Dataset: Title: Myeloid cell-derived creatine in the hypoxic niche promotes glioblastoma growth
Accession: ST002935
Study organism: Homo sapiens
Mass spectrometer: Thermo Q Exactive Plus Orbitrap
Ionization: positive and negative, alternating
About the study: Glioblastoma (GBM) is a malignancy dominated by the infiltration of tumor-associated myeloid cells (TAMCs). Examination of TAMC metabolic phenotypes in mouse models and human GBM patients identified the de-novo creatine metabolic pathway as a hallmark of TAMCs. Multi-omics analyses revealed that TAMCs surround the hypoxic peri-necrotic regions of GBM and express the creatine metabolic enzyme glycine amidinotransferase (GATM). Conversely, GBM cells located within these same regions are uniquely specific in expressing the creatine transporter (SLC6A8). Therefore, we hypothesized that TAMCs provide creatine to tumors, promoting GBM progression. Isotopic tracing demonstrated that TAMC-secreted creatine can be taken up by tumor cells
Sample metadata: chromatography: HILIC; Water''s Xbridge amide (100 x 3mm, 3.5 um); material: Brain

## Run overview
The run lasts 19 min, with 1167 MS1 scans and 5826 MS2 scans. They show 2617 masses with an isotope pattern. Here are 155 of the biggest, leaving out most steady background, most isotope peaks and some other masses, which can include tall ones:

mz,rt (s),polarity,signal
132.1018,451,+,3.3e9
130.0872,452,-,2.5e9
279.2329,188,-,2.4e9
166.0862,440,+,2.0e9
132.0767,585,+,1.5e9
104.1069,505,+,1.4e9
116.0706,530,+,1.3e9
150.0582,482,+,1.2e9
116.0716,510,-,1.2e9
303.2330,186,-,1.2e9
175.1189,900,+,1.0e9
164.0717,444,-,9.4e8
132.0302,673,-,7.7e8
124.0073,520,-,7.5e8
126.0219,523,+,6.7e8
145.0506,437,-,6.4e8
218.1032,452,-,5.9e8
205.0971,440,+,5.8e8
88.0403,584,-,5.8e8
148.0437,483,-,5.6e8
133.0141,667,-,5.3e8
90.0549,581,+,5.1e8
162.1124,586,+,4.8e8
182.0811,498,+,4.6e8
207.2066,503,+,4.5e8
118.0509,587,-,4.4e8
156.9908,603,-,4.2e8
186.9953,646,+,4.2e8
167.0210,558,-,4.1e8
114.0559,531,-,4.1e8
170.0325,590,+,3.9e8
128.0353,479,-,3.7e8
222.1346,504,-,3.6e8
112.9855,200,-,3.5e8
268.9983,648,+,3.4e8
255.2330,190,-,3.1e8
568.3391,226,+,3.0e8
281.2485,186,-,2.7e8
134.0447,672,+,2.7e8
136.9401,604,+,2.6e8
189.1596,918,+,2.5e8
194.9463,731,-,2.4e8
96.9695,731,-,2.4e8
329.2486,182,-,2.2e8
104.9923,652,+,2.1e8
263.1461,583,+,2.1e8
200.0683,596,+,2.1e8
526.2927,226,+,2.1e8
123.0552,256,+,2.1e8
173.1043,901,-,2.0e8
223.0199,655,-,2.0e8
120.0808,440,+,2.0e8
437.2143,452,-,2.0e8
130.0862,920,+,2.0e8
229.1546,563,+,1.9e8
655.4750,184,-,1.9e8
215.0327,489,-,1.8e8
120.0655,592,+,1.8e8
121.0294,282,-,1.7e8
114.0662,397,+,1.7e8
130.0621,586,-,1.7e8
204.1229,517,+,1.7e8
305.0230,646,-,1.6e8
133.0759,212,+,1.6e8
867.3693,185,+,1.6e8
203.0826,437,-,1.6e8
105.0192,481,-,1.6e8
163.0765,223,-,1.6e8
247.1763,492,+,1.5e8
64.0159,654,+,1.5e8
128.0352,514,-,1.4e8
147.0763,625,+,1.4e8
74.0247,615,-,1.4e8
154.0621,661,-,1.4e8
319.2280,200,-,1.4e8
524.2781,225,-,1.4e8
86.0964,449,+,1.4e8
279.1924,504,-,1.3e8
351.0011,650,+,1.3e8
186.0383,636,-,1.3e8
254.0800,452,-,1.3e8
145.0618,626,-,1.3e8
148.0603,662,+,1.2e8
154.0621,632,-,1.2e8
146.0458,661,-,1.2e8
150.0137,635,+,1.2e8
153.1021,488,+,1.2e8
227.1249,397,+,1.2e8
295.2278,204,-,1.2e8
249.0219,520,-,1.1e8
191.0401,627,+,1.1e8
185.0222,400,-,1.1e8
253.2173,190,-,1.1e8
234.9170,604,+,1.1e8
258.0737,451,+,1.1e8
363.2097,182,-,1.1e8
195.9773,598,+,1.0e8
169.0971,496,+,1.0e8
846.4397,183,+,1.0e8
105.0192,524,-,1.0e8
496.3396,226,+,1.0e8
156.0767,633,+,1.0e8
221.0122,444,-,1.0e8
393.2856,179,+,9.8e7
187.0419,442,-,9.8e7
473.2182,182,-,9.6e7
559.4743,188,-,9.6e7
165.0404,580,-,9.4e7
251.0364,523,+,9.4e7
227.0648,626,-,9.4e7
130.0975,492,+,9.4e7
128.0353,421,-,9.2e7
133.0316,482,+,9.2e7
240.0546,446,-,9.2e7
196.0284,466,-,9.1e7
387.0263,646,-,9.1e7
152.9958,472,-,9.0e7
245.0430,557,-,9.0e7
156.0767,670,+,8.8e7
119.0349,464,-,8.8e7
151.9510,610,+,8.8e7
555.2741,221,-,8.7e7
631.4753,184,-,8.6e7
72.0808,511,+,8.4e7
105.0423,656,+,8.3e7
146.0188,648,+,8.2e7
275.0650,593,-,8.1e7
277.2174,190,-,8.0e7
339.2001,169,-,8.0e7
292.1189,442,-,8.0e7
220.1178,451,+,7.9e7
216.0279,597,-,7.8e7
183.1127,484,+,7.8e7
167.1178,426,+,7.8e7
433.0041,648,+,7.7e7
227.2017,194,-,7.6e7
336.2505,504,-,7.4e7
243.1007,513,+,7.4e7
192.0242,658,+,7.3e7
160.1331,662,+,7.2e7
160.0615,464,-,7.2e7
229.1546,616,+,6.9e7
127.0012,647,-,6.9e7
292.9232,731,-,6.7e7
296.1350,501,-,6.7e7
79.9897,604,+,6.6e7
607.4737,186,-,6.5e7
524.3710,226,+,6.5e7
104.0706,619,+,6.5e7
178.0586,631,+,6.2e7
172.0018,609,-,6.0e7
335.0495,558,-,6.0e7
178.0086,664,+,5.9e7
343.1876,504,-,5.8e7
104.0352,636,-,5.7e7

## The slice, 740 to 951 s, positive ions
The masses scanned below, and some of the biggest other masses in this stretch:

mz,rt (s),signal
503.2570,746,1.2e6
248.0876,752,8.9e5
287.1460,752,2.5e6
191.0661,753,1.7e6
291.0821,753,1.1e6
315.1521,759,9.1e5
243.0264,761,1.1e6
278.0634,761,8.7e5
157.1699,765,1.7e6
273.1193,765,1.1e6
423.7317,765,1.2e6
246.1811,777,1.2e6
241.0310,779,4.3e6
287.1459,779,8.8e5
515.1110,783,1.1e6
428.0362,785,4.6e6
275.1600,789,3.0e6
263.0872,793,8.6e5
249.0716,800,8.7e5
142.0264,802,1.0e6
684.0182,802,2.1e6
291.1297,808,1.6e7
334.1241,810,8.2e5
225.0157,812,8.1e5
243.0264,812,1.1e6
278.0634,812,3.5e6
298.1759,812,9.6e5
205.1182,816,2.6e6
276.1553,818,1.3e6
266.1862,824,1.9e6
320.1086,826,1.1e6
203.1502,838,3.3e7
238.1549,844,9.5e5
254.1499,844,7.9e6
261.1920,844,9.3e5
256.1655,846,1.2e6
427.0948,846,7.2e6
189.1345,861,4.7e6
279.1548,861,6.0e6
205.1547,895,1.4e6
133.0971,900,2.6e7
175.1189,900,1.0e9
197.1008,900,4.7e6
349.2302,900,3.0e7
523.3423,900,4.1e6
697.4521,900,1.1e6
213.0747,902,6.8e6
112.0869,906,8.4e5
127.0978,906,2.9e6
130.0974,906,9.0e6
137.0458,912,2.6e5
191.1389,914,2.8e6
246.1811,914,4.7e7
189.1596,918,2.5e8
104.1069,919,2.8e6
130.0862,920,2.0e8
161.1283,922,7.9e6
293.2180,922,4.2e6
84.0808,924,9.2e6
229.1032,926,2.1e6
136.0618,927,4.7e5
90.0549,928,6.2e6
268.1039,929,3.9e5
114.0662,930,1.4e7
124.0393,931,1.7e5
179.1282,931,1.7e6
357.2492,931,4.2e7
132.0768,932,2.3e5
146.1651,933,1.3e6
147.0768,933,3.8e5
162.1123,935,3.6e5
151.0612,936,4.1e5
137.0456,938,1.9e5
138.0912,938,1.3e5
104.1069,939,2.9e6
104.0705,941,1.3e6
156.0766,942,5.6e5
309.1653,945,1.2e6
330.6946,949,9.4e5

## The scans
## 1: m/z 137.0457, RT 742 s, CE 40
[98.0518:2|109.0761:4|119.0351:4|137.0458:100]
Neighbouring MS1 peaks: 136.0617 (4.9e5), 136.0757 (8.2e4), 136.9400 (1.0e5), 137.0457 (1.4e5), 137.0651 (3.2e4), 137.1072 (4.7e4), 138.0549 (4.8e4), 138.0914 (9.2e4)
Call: Tentative composition C5H5N4O+. The spectrum may be mixed.

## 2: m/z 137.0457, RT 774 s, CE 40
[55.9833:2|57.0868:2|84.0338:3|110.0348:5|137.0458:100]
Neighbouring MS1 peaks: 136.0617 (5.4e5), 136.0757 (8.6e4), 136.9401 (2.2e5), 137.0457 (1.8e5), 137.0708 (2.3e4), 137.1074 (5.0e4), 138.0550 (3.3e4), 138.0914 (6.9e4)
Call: Ion C5H5N4O+, likely [M+H]+ of C5H4N4O; structure open. The spectrum may be mixed.

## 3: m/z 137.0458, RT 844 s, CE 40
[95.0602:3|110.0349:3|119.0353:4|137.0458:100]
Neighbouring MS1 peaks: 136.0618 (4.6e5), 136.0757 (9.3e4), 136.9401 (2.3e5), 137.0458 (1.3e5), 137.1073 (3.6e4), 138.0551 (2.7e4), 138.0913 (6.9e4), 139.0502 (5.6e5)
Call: Tentatively Allopurinol, Oc1ncnc2n[nH]cc12 or a related isomer (C5H4N4O, [M+H]+). The spectrum may be mixed.
Peaks:
137.0458 C5H5N4O+ (precursor)
119.0353 C5H3N4+ (H2O lost)
110.0349 C4H4N3O+ (HCN lost)
Chance of each structure for C5H4N4O [M+H]+:
Allopurinol, Oc1ncnc2n[nH]cc12 48%
Hypoxanthine, Oc1ncnc2nc[nH]c12 6%
2-Hydroxypurine, O=c1ncc2[nH]cnc2[nH]1 5%
other 41%

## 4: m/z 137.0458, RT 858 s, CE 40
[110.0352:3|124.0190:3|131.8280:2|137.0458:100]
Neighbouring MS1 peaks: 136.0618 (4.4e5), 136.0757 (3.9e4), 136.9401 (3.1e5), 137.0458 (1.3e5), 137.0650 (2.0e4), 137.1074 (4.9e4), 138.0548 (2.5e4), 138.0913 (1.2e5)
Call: Ion C5H5N4O+, likely [M+H]+ of C5H4N4O; structure open. The spectrum may be mixed.

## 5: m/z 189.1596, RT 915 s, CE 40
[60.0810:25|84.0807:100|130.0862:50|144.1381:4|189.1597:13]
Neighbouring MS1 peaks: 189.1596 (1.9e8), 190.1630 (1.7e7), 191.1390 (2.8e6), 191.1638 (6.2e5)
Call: The ion is C9H21N2O2+.
Peaks:
189.1597 C9H21N2O2+ (precursor)
144.1381 C8H18NO+ (CH3NO lost)
130.0862 C6H12NO2+ (C3H9N lost)
84.0807 C5H10N+
60.0810 C3H10N+

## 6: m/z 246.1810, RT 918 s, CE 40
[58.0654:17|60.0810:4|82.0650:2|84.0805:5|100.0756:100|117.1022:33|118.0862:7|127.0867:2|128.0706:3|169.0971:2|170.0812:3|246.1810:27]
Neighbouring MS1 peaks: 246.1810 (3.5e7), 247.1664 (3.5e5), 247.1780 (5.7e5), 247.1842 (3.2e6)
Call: Ion C11H24N3O3+, likely [M]+ of C11H24N3O3; structure open.
Peaks:
246.1810 C11H24N3O3+ (precursor)
118.0862 C5H12NO2+
117.1022 C5H13N2O+
100.0756 C5H10NO+
84.0805 C5H10N+
60.0810 C3H10N+
58.0654 C3H8N+
Chance of each structure for C11H24N3O3 [M]+:
C[N+](C)(C)CC(=O)NCCCCC(N)C(=O)O 22%
C[N+](C)(C)CC(=O)NC(CCCCN)C(=O)O (in silico) 12%
other 66%

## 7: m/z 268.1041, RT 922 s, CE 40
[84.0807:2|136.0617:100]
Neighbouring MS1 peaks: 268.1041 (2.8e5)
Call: Tentatively Adenosine, Nc1ncnc2c1ncn2C1OC(CO)C(O)C1O or a related isomer (C10H13N5O4, [M+H]+). Class: Purine nucleosides.
Peaks:
136.0617 C5H6N5+
Chance of each structure for C10H13N5O4 [M+H]+:
Adenosine, Nc1ncnc2c1ncn2C1OC(CO)C(O)C1O 37%
other 63%

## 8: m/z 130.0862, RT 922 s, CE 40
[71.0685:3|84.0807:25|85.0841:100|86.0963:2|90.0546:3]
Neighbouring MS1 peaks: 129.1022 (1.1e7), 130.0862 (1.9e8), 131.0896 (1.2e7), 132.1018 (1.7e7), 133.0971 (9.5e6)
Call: Elutes with scan 5, whose fragments include this mass, so it may be a piece broken off in the ion source. Without that clue: The ion is C6H12NO2+. Possibly formed in the source. Some main peaks are unassigned, so the spectrum may be mixed.

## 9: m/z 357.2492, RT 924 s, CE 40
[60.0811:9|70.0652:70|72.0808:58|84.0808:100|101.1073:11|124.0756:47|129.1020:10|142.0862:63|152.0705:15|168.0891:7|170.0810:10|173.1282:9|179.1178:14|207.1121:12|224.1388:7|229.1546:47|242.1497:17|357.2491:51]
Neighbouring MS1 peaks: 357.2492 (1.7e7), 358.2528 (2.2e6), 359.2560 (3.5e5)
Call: Tentative composition C17H33N4O4+. This spectrum alone may not be enough to confirm it.
Peaks:
357.2491 C17H33N4O4+ (precursor)
242.1497 C11H20N3O3+
229.1546 C11H21N2O3+
224.1388 C11H18N3O2+
179.1178 C10H15N2O+
173.1282 C8H17N2O2+
170.0810 C8H12NO3+
152.0705 C8H10NO2+
142.0862 C7H12NO2+
129.1020 C6H13N2O+
124.0756 C7H10NO+
101.1073 C5H13N2+
84.0808 C5H10N+
72.0808 C4H10N+
70.0652 C4H8N+
60.0811 C3H10N+

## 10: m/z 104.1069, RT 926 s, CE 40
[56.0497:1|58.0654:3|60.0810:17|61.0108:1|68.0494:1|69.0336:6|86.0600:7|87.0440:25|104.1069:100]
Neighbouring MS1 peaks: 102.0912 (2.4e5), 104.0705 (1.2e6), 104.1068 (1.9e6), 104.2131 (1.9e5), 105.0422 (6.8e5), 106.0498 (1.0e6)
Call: The ion is C5H14NO+.

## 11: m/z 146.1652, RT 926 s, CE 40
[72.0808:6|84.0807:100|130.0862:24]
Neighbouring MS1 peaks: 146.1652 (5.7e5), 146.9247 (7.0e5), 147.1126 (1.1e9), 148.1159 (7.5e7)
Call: C7H19N3, seen as [M+H]+; assigned to spermidine, NCCCCNCCCN. Some main peaks are unassigned, so the spectrum may be mixed.

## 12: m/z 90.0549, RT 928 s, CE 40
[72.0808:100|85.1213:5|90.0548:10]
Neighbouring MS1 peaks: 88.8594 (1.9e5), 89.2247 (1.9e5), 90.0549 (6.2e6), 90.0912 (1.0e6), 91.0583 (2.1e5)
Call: The ion is C3H8NO2+. A better scan would help confirm this. Some main peaks are unassigned, so the spectrum may be mixed.

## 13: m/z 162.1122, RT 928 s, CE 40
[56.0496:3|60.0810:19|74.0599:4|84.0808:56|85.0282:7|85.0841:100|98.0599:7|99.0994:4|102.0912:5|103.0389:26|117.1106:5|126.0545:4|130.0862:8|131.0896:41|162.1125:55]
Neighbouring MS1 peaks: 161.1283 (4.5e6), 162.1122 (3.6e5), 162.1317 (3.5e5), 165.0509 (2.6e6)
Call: Tentative composition C7H16NO3+. This spectrum alone may not be enough to confirm it.

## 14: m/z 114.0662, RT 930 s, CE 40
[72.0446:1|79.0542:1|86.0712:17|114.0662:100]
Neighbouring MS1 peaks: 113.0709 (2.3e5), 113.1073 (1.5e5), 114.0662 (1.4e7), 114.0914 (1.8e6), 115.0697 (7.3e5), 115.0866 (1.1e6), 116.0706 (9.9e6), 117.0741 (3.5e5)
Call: Ion C4H8N3O+, likely [M+H]+ of C4H7N3O; structure open.
Peaks:
114.0662 C4H8N3O+ (precursor)
86.0712 C3H8N3+ (CO lost)
72.0446 C3H6NO+ (CH2N2 lost)
Chance of each structure for C4H7N3O [M+H]+:
Creatinine, CN1CC(=O)NC1=N 30%
other 70%

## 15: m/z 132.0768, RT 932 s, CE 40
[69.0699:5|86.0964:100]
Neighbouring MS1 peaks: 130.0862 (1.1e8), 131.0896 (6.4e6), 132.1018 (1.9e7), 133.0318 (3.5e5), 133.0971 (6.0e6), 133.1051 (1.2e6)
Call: The ion is C4H10N3O2+. This ion alone may not settle the call. Some main peaks are unassigned, so the spectrum may be mixed. The spectrum may be mixed.

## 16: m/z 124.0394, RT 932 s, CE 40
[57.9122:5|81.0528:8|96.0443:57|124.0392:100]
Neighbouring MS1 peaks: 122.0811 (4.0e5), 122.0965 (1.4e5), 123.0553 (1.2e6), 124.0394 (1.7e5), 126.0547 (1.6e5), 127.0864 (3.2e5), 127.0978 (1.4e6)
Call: Ion C6H6NO2+, likely [M+H]+ of C6H5NO2; structure open.
Peaks:
124.0392 C6H6NO2+ (precursor)
96.0443 C5H6NO+ (CO lost)
Chance of each structure for C6H5NO2 [M+H]+:
Picolinic acid, O=C(O)c1ccccn1 36%
other 64%

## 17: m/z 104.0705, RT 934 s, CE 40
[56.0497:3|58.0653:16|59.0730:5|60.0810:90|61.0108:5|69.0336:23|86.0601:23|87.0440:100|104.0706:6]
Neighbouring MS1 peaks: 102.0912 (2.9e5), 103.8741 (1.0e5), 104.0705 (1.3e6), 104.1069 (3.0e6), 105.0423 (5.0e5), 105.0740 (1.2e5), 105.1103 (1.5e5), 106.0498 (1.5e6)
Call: Ion C4H10NO2+, likely [M+H]+ of C4H9NO2; structure open. The spectrum may be mixed.
Peaks:
104.0706 C4H10NO2+ (precursor)
87.0440 C4H7O2+ (NH3 lost)
86.0601 C4H8NO+ (H2O lost)
69.0336 C4H5O+ (H2O + NH3 lost)
60.0810 C3H10N+ (CO2 lost)
58.0653 C3H8N+ (CH2O2 lost)
Chance of each structure for C4H9NO2 [M+H]+:
gamma-Aminobutyric acid, NCCCC(=O)O 31%
3-Aminobutanoic acid, CC(N)CC(=O)O 4%
other 65%

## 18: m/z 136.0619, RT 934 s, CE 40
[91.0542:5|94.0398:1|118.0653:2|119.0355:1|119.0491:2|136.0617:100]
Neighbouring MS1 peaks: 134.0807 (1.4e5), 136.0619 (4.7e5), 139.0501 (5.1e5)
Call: Tentative composition C5H6N5+.

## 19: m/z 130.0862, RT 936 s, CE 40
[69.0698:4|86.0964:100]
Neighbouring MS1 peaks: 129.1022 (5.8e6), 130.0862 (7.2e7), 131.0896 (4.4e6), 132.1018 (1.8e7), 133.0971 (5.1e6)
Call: This mass peaks at the same time as that of scan 5, whose fragments include this mass, so it may be a piece broken off in the ion source. Going by this scan only: The ion is C6H12NO2+.
Peaks:
86.0964 C5H12N+ (CO2 lost)
69.0698 C5H9+ (CH3NO2 lost)

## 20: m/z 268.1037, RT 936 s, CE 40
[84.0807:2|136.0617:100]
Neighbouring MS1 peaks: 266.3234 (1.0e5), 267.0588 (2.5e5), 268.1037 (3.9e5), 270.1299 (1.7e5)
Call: Tentatively Adenosine, Nc1ncnc2c1ncn2C1OC(CO)C(O)C1O or a related isomer (C10H13N5O4, [M+H]+). Class: Purine nucleosides.
Peaks:
136.0617 C5H6N5+
Chance of each structure for C10H13N5O4 [M+H]+:
Adenosine, Nc1ncnc2c1ncn2C1OC(CO)C(O)C1O 37%
other 63%

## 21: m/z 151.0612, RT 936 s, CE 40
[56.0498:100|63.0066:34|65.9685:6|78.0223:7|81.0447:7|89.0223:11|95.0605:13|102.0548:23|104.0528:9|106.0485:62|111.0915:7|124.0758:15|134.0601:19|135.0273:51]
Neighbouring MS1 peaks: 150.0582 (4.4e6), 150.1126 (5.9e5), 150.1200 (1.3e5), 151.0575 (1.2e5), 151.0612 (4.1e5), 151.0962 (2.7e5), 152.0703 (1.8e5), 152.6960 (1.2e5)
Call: Tentative composition C6H7N4O+. This spectrum alone may not be enough to confirm it. Some main peaks are unassigned, so the spectrum may be mixed.

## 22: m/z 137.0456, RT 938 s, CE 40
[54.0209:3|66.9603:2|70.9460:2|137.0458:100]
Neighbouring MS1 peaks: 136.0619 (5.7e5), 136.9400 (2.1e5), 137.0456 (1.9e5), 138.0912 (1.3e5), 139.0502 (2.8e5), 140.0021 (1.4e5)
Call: Tentative composition C5H5N4O+. The spectrum may be mixed.

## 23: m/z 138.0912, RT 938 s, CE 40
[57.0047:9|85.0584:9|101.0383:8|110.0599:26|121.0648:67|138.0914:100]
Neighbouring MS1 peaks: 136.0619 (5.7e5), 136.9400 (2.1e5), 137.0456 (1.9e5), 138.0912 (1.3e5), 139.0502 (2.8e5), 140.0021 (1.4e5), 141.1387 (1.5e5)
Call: Ion C8H12NO+, likely [M+H]+ of C8H11NO; structure open.
Peaks:
138.0914 C8H12NO+ (precursor)
121.0648 C8H9O+ (NH3 lost)
110.0599 C6H8NO+ (C2H4 lost)
Chance of each structure for C8H11NO [M+H]+:
Tyramine, NCCc1ccc(O)cc1 30%
other 70%

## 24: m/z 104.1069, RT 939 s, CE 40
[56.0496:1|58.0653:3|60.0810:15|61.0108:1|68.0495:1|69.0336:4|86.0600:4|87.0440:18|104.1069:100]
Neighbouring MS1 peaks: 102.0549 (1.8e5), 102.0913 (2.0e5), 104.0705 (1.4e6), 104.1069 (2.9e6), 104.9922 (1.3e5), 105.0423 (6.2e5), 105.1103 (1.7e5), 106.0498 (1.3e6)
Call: The ion is C5H14NO+.

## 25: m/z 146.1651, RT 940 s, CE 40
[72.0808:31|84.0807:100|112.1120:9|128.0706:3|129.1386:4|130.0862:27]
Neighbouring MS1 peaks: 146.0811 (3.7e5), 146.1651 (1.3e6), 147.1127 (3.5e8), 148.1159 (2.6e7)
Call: Low-mass fragments fit 72.0808 C4H10N+. No confident formula. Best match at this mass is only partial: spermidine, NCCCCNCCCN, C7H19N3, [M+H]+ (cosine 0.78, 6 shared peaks).

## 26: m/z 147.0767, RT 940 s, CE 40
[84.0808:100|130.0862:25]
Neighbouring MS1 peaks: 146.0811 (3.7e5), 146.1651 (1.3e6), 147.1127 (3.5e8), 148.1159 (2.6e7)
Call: The ion is C5H11N2O3+. The spectrum may be mixed.

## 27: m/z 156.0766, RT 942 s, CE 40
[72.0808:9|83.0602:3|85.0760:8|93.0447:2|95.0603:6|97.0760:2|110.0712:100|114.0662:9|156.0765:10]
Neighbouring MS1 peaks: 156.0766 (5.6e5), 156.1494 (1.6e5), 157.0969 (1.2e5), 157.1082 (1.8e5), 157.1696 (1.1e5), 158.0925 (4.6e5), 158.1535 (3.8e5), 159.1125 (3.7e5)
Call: [M+H]+ of C6H9N3O2, probably histidine, NC(Cc1c[nH]cn1)C(=O)O.
Peaks:
156.0765 C6H10N3O2+ (precursor)
114.0662 C4H8N3O+ (C2H2O lost)
110.0712 C5H8N3+ histidine immonium
95.0603 C5H7N2+ (CH3NO2 lost)
85.0760 C4H9N2+ (C2HNO2 lost)
72.0808 C4H10N+ (C2N2O2 lost)
Chance of each structure for C6H9N3O2 [M+H]+:
histidine, NC(Cc1c[nH]cn1)C(=O)O 88%
other 12%

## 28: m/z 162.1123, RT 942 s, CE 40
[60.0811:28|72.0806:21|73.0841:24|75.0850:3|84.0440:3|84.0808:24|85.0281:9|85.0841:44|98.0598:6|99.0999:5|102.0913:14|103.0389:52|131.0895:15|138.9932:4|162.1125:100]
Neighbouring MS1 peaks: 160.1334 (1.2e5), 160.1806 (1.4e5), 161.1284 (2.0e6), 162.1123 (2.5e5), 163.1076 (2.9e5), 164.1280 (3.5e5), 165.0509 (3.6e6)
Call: Tentative composition C7H16NO3+. This spectrum alone may not be enough to confirm it.
Peaks:
162.1125 C7H16NO3+ (precursor)
103.0389 C4H7O3+ (C3H9N lost)
102.0913 C5H12NO+ (C2H4O2 lost)
98.0598 C5H8NO+
85.0281 C4H5O2+
84.0808 C5H10N+ (C2H6O3 lost)
84.0440 C4H6NO+
72.0806 C4H10N+ (C3H6O3 lost)
60.0811 C3H10N+

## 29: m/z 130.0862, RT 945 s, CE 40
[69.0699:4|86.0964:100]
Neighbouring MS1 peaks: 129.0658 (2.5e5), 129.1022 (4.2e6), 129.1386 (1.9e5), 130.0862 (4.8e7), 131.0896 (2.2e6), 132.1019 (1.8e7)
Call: This mass peaks at the same time as that of scan 5, whose fragments include this mass, so it may be a piece formed before the scan. Without that clue: The ion is C6H12NO2+.
Peaks:
86.0964 C5H12N+ (CO2 lost)
69.0699 C5H9+ (CH3NO2 lost)

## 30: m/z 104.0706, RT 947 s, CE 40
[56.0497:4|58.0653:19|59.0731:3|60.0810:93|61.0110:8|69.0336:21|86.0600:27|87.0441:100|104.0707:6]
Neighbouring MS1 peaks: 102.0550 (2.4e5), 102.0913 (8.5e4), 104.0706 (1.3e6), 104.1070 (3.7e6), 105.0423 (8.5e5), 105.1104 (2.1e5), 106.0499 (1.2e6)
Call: Ion C4H10NO2+, likely [M+H]+ of C4H9NO2; structure open. The spectrum may be mixed.
Peaks:
104.0707 C4H10NO2+ (precursor)
87.0441 C4H7O2+ (NH3 lost)
86.0600 C4H8NO+ (H2O lost)
69.0336 C4H5O+ (H2O + NH3 lost)
60.0810 C3H10N+ (CO2 lost)
58.0653 C3H8N+ (CH2O2 lost)
56.0497 C3H6N+ (CH4O2 lost)
Chance of each structure for C4H9NO2 [M+H]+:
gamma-Aminobutyric acid, NCCCC(=O)O 31%
3-Aminobutanoic acid, CC(N)CC(=O)O 4%
other 65%

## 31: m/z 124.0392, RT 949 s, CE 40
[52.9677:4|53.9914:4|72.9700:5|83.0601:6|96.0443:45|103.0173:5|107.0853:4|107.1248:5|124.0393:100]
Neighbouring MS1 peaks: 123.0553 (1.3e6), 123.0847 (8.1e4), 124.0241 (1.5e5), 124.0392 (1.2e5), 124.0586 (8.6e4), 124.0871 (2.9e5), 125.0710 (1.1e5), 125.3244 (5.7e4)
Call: Tentatively Picolinic acid, O=C(O)c1ccccn1 (C6H5NO2, [M+H]+). The spectrum may be mixed.
Peaks:
124.0393 C6H6NO2+ (precursor)
96.0443 C5H6NO+ (CO lost)
Chance of each structure for C6H5NO2 [M+H]+:
Picolinic acid, O=C(O)c1ccccn1 53%
other 47%

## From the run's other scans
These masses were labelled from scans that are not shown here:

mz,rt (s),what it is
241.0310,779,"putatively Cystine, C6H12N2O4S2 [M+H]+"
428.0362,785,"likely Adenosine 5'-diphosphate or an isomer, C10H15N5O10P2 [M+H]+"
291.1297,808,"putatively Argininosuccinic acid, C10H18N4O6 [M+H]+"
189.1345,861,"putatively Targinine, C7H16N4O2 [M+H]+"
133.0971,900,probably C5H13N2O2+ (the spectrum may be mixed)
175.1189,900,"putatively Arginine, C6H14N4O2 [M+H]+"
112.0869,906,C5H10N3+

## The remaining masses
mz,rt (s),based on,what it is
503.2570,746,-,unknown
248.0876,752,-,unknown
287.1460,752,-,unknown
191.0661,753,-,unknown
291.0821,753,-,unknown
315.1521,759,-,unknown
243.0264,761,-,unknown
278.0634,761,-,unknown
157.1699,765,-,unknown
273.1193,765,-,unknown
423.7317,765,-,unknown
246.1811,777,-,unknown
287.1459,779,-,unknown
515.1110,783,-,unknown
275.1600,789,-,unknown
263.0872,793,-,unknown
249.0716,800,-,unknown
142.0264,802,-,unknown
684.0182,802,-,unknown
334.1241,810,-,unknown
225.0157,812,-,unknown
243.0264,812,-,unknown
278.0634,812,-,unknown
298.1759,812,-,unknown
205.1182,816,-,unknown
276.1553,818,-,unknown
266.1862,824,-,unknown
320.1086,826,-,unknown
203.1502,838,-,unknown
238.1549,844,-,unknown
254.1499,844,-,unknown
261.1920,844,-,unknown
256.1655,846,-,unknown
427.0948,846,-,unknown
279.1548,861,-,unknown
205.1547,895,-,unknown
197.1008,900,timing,probably [M+Na]+ of the molecule that gives 175.1189 (putatively Arginine)
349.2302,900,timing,probably [2M+H]+ of the molecule that gives 175.1189 (putatively Arginine)
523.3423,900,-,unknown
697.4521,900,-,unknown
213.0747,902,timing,probably [M+K]+ of the molecule that gives 175.1189 (putatively Arginine)
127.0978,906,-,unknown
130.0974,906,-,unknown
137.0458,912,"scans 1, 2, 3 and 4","tentatively Allopurinol or an isomer, C5H4N4O [M+H]+ (the spectrum may be mixed)"
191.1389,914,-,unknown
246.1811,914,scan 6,probably C11H24N3O3 [M]+
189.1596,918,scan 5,C9H21N2O2+
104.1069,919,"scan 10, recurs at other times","probably C5H14NO+ (perhaps background, or a peak's tail)"
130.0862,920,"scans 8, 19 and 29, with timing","C6H12NO2+, probably an in-source fragment of the molecule that gives 189.1596 (C9H21N2O2+)"
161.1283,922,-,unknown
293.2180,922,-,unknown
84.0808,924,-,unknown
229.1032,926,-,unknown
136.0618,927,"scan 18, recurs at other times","tentatively C5H6N5+ (perhaps background, or a peak's tail)"
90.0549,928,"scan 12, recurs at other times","probably C3H8NO2+ (the spectrum may be mixed) (perhaps background, or a peak's tail)"
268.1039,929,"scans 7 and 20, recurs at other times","tentatively Adenosine or an isomer, C10H13N5O4 [M+H]+ (perhaps background, or a peak's tail)"
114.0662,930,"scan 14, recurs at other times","probably C4H7N3O [M+H]+ (perhaps background, or a peak's tail)"
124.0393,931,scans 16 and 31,"tentatively Picolinic acid, C6H5NO2 [M+H]+ (the spectrum may be mixed)"
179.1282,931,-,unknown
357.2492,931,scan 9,tentatively C17H33N4O4+
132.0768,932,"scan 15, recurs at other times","probably C4H10N3O2+ (the spectrum may be mixed) (perhaps background, or a peak's tail)"
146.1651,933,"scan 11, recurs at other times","likely spermidine, C7H19N3 [M+H]+ (the spectrum may be mixed) (perhaps background, or a peak's tail)"
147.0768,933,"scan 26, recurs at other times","probably C5H11N2O3+ (the spectrum may be mixed) (perhaps background, or a peak's tail)"
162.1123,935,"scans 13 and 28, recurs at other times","tentatively C7H16NO3+ (perhaps background, or a peak's tail)"
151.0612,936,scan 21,tentatively C6H7N4O+ (the spectrum may be mixed)
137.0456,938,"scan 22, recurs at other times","tentatively C5H5N4O+ (the spectrum may be mixed) (perhaps background, or a peak's tail)"
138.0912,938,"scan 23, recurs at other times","probably C8H11NO [M+H]+ (perhaps background, or a peak's tail)"
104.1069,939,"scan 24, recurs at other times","probably C5H14NO+ (perhaps background, or a peak's tail)"
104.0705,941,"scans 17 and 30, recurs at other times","probably C4H9NO2 [M+H]+ (the spectrum may be mixed) (perhaps background, or a peak's tail)"
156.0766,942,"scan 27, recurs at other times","likely histidine, C6H9N3O2 [M+H]+ (perhaps background, or a peak's tail)"
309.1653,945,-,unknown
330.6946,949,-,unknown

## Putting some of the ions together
- At 900 s, 4 masses probably come from one molecule, putatively Arginine (C6H14N4O2): 175.1189 [M+H]+, 197.1008 [M+Na]+, 213.0747 [M+K]+ and 349.2302 [2M+H]+.